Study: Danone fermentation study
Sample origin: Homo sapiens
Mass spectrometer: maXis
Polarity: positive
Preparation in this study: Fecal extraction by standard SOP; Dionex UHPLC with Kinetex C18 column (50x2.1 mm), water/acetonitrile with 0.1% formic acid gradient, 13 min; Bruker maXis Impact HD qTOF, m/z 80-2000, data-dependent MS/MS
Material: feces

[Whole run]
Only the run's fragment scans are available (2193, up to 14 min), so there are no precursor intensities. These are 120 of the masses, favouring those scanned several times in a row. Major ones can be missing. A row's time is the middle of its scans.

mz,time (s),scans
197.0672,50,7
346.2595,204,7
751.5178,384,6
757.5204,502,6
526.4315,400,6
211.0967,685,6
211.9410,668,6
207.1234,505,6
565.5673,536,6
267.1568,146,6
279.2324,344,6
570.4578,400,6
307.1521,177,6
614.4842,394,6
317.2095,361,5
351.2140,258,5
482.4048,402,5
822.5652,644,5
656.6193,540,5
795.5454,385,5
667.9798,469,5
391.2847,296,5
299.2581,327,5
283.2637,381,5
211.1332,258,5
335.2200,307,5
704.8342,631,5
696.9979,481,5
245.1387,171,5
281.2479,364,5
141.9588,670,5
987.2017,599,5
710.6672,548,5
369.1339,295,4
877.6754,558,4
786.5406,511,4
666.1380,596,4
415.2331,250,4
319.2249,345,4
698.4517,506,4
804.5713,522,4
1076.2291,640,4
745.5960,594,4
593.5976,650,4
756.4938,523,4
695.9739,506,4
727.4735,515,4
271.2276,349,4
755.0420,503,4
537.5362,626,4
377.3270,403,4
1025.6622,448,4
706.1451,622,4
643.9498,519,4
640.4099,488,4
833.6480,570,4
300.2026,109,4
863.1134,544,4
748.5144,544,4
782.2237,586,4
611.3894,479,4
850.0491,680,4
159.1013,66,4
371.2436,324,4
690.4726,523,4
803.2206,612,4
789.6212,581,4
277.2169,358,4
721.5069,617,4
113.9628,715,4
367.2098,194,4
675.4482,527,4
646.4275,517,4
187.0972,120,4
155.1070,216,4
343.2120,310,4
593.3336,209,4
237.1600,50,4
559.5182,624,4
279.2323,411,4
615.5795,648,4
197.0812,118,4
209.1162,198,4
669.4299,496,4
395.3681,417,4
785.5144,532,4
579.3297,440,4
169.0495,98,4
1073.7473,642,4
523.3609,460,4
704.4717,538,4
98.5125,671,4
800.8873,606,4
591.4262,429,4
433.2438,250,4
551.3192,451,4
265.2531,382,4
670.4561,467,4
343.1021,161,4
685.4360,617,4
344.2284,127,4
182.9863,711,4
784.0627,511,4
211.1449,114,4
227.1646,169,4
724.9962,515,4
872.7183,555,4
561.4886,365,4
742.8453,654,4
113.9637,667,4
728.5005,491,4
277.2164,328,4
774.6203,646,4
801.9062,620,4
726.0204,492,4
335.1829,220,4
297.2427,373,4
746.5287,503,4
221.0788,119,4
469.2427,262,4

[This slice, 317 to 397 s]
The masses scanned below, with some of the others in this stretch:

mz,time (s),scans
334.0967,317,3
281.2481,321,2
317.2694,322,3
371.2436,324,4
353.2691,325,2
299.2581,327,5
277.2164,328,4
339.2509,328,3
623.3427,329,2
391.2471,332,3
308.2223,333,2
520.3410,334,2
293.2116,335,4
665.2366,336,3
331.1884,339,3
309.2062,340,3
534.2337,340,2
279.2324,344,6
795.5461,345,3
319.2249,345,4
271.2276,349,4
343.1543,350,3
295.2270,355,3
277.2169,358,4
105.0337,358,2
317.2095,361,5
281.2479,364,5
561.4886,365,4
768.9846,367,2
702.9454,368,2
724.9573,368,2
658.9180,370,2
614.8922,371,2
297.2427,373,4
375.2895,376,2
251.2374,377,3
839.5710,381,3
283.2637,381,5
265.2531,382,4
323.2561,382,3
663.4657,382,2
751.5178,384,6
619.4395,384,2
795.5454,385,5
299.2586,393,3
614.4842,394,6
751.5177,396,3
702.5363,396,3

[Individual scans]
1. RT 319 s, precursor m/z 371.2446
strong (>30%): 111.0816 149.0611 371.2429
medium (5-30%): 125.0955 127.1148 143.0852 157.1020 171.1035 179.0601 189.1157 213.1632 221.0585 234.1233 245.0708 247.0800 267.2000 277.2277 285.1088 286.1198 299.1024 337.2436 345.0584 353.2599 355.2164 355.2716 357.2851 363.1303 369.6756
Ion formula probably C20H35O6+. A better scan would help confirm this. Some main peaks are unassigned, so the spectrum may be mixed.

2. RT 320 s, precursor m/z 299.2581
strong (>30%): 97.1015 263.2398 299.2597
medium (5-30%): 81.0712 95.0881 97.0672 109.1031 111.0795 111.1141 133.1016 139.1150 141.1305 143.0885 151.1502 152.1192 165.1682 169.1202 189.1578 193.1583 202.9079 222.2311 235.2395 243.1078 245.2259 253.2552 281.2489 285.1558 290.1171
Composition C18H35O3+; not identified further.

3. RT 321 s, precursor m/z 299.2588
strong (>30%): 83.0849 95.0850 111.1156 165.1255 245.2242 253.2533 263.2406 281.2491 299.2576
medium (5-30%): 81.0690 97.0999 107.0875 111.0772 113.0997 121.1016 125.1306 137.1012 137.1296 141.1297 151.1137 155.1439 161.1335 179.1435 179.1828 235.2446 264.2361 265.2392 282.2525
Composition C18H35O3+; not identified further.

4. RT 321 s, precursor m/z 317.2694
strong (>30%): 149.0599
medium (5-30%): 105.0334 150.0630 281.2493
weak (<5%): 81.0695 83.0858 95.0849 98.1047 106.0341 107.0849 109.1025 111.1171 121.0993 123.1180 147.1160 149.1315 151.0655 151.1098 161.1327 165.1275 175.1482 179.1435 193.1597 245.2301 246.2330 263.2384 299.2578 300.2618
Likely formula C18H36O4 ([M+H]+, ion C18H37O4+).

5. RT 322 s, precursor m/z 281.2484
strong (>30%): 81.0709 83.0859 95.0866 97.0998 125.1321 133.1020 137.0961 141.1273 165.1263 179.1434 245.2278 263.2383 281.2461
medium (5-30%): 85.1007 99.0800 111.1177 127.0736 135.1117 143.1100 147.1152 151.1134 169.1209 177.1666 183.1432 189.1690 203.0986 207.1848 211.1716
Elutes with scan 4, and together they fit one molecule, C18H36O4, as [M+H]+ there and [M+H-2H2O]+ here. Without that clue: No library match. No confident formula. Losses from the precursor: H2O to 263.2383, 2 H2O to 245.2278. Low-mass fragments fit 141.1273 C9H17O+, 137.0961 C9H13O+, 125.1321 C9H17+, 85.1007 C6H13+, 83.0859 C6H11+.

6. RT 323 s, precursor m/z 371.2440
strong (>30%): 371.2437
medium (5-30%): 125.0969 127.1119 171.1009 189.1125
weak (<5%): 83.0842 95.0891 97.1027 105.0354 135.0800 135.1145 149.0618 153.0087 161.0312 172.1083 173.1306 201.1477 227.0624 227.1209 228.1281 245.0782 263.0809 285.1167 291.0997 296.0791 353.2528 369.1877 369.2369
Ion formula probably C20H35O6+. A better scan would help confirm this.

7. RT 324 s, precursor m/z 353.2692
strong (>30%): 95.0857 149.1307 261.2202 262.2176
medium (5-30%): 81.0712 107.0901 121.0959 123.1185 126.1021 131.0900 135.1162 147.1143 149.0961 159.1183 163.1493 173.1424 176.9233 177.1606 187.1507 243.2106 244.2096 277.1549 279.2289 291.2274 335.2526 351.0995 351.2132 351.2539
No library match. No confident formula. Low-mass fragments fit 149.0961 C10H13O+, 126.1021 C6H12N3+, 95.0857 C7H11+.

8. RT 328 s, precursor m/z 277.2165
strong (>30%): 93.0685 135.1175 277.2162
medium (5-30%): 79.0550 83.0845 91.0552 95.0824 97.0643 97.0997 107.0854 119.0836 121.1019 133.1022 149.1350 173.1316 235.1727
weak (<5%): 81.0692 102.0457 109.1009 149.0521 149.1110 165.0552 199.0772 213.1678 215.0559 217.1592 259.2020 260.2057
Composition C18H29O2+; not identified further.
Peak assignments:
- 277.2162 precursor
- 217.1592 C15H21O+ (C3H8O lost)
- 135.1175 C10H15+ (C8H14O2 lost)
- 133.1022 C10H13+ (C8H16O2 lost)
- 121.1019 C9H13+ (C9H16O2 lost)
- 109.1009 C8H13+ (C10H16O2 lost)
- 107.0854 C8H11+ (C10H18O2 lost)
- 102.0457 C8H6+•
- 97.0643 C6H9O+ (C12H20O lost)
- 91.0552 C7H7+ (C11H22O2 lost)
- 81.0692 C6H9+ (C12H20O2 lost)
- 79.0550 C6H7+ (C12H22O2 lost)

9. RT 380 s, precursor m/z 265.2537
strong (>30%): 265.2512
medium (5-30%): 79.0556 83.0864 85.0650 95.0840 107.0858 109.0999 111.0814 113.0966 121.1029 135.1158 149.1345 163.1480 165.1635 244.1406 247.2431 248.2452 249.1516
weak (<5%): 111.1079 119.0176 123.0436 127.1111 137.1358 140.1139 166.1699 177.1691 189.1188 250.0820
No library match. No confident formula. Losses from the precursor: H2O to 247.2431. Low-mass fragments fit 165.1635 C12H21+, 163.1480 C12H19+, 113.0966 C7H13O+, 107.0858 C8H11+, 85.0650 C5H9O+.

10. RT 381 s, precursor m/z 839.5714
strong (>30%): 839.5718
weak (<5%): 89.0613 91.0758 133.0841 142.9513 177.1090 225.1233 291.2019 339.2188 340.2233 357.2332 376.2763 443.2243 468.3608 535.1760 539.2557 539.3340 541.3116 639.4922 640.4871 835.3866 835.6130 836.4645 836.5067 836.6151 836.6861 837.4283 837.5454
Ion formula probably C41H84NaO15+. This ion alone may not settle the call.

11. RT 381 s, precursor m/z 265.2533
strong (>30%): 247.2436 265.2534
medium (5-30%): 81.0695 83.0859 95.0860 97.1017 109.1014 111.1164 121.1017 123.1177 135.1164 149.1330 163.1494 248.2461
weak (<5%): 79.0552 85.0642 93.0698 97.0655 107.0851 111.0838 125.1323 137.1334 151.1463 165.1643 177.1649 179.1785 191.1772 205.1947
Composition C18H33O+; not identified further. Likely class: Fatty Acyls.
Peak assignments:
- 265.2534 precursor
- 205.1947 C15H25+ (C3H8O lost)
- 177.1649 C13H21+ (C5H12O lost)
- 165.1643 C12H21+ (C6H12O lost)
- 149.1330 C11H17+ (C7H16O lost)
- 137.1334 C10H17+ (C8H16O lost)
- 135.1164 C10H15+ (C8H18O lost)
- 125.1323 C9H17+ (C9H16O lost)
- 123.1177 C9H15+ (C9H18O lost)
- 121.1017 C9H13+ (C9H20O lost)
- 111.1164 C8H15+ (C10H18O lost)
- 109.1014 C8H13+ (C10H20O lost)
- 107.0851 C8H11+ (C10H22O lost)
- 97.1017 C7H13+ (C11H20O lost)
- 97.0655 C6H9O+ (C12H24 lost)
- 95.0860 C7H11+ (C11H22O lost)
- 93.0698 C7H9+ (C11H24O lost)
- 85.0642 C5H9O+ (C13H24 lost)
- 83.0859 C6H11+ (C12H22O lost)
- 81.0695 C6H9+ (C12H24O lost)
- 79.0552 C6H7+ (C12H26O lost)

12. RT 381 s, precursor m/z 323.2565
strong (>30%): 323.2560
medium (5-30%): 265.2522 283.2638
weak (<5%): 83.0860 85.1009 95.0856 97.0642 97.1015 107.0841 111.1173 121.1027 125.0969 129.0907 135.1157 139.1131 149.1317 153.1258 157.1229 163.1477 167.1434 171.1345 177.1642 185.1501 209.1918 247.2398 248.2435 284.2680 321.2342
Ion formula probably C18H36NaO3+.
Peak assignments:
- 323.2560 precursor
- 283.2638 C18H35O2+ (HNaO lost)
- 265.2522 C18H33O+
- 177.1642 C13H21+
- 167.1434 C11H19O+
- 163.1477 C12H19+
- 157.1229 C9H17O2+ (C9H19NaO lost)
- 153.1258 C8H18NaO+ (C10H18O2 lost)
- 149.1317 C11H17+
- 129.0907 C7H13O2+ (C11H23NaO lost)
- 125.0969 C8H13O+
- 111.1173 C8H15+
- 97.1015 C7H13+
- 97.0642 C6H9O+
- 95.0856 C7H11+
- 85.1009 C6H13+
- 83.0860 C6H11+

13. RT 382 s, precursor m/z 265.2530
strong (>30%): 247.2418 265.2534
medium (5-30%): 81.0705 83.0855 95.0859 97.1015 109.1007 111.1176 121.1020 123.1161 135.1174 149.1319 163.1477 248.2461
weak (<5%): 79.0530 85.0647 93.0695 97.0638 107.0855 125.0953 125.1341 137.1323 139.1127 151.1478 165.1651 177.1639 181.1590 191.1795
Likely formula C18H34O2 ([M+H-H2O]+, ion C18H33O+). Likely class: Fatty Acyls.
Peak assignments:
- 265.2534 precursor
- 247.2418 C18H31+ (H2O lost)
- 191.1795 C14H23+ (C4H10O lost)
- 181.1590 C12H21O+ (C6H12 lost)
- 177.1639 C13H21+ (C5H12O lost)
- 163.1477 C12H19+ (C6H14O lost)
- 151.1478 C11H19+ (C7H14O lost)
- 149.1319 C11H17+ (C7H16O lost)
- 139.1127 C9H15O+ (C9H18 lost)
- 137.1323 C10H17+ (C8H16O lost)
- 135.1174 C10H15+ (C8H18O lost)
- 125.0953 C8H13O+ (C10H20 lost)
- 123.1161 C9H15+ (C9H18O lost)
- 121.1020 C9H13+ (C9H20O lost)
- 111.1176 C8H15+ (C10H18O lost)
- 109.1007 C8H13+ (C10H20O lost)
- 107.0855 C8H11+ (C10H22O lost)
- 97.1015 C7H13+ (C11H20O lost)
- 95.0859 C7H11+ (C11H22O lost)
- 93.0695 C7H9+ (C11H24O lost)
- 85.0647 C5H9O+ (C13H24 lost)
- 83.0855 C6H11+ (C12H22O lost)
- 81.0705 C6H9+ (C12H24O lost)

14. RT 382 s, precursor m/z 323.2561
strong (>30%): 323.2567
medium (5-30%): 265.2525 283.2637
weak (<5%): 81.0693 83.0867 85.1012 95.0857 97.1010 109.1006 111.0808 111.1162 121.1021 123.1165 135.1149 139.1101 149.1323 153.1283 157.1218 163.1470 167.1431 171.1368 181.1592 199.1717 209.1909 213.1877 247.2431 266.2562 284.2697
Ion formula probably C18H36NaO3+.
Peak assignments:
- 323.2567 precursor
- 283.2637 C18H35O2+ (HNaO lost)
- 265.2525 C18H33O+
- 247.2431 C18H31+
- 209.1909 C14H25O+
- 181.1592 C12H21O+
- 167.1431 C11H19O+
- 157.1218 C9H17O2+ (C9H19NaO lost)
- 153.1283 C10H17O+
- 149.1323 C11H17+
- 139.1101 C7H16NaO+ (C11H20O2 lost)
- 123.1165 C9H15+
- 121.1021 C9H13+
- 111.1162 C8H15+
- 111.0808 C7H11O+
- 109.1006 C8H13+
- 97.1010 C7H13+
- 95.0857 C7H11+
- 85.1012 C6H13+
- 81.0693 C6H9+

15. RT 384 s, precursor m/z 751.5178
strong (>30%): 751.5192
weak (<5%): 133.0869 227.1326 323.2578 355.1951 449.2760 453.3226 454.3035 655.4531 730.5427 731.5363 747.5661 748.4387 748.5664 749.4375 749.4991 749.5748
Ion formula probably C37H76NaO13+. This ion alone may not settle the call.

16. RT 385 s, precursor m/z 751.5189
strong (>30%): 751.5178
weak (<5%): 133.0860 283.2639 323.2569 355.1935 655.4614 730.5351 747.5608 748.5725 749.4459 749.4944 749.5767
Ion formula probably C37H76NaO13+. This ion alone may not settle the call.

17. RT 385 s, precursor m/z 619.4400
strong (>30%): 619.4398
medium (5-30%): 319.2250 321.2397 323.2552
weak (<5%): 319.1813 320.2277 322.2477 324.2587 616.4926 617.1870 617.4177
Ion formula probably C31H64NaO10+. This ion alone may not settle the call.
Peak assignments:
- 619.4398 precursor
- 323.2552 C18H36NaO3+

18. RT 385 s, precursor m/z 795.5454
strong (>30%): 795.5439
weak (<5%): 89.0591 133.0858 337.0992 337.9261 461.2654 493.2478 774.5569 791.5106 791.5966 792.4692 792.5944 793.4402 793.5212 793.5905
Ion formula probably C39H80NaO14+. This ion alone may not settle the call.

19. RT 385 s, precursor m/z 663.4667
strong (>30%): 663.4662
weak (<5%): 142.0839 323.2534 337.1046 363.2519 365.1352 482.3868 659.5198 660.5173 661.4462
Ion formula probably C33H68NaO11+. This ion alone may not settle the call.

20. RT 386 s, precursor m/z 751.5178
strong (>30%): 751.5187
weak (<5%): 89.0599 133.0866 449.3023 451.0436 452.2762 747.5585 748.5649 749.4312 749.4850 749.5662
Ion formula probably C37H76NaO13+. This ion alone may not settle the call.

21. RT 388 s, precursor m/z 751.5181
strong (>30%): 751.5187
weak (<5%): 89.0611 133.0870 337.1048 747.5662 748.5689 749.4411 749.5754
Ion formula probably C37H76NaO13+. This ion alone may not settle the call.

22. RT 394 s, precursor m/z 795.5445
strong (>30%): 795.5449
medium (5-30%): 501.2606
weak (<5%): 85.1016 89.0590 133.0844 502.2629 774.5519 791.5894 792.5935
Ion formula probably C39H80NaO14+. This ion alone may not settle the call.

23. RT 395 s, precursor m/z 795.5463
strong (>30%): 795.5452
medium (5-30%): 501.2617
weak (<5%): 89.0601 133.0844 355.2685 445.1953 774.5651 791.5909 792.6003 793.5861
Ion formula probably C39H80NaO14+. This ion alone may not settle the call.

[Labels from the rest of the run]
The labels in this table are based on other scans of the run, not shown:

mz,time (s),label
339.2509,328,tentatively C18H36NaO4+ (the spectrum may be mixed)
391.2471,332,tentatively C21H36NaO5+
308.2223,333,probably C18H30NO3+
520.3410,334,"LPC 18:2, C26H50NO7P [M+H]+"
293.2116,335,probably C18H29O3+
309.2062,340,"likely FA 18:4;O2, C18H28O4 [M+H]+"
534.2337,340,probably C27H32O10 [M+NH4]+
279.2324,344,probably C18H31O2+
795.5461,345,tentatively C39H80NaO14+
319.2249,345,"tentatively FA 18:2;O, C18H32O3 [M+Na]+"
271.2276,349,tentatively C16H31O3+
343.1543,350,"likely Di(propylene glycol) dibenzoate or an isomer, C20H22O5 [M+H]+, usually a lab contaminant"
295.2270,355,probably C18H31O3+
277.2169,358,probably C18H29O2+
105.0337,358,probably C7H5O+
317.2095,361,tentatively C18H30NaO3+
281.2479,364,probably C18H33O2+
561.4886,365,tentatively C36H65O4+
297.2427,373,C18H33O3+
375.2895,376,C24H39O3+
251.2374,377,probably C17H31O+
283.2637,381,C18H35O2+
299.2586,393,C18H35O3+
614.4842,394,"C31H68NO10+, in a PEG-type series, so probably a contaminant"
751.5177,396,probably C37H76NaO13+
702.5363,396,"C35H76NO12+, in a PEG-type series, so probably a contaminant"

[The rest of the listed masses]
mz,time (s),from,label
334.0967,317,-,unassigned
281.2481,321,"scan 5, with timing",probably [M+H-2H2O]+ of the molecule that gives 317.2694 (C18H36O4)
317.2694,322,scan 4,probably C18H36O4 [M+H]+
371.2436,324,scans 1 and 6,tentatively C20H35O6+ (the spectrum may be mixed)
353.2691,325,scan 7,unassigned
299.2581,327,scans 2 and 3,probably C18H35O3+
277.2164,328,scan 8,C18H29O2+
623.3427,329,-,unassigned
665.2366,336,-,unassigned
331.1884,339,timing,probably [M+Na]+ of the molecule that gives 309.2062 (likely FA 18:4;O2)
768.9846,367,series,"probably an ethoxylated polymer, in a series 44.026 Da apart in neutral mass"
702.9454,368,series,"probably an ethoxylated polymer, in a series 44.026 Da apart in neutral mass"
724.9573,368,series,"probably an ethoxylated polymer, in a series 44.026 Da apart in neutral mass"
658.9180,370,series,"probably an ethoxylated polymer, in a series 44.026 Da apart in neutral mass"
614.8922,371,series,"probably an ethoxylated polymer, in a series 44.026 Da apart in neutral mass"
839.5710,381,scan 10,tentatively C41H84NaO15+
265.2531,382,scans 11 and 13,probably C18H34O2 [M+H-H2O]+
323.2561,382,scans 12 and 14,tentatively C18H36NaO3+
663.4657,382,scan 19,tentatively C33H68NaO11+
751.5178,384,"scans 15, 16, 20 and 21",tentatively C37H76NaO13+
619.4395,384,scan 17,tentatively C31H64NaO10+
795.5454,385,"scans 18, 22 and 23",tentatively C39H80NaO14+

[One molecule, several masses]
- At 322 s, 2 masses probably come from one molecule, C18H36O4: 317.2694 [M+H]+ and 281.2481 [M+H-2H2O]+.
- At 340 s, 2 masses probably come from one molecule, likely FA 18:4;O2 (C18H28O4): 309.2062 [M+H]+ and 331.1884 [M+Na]+.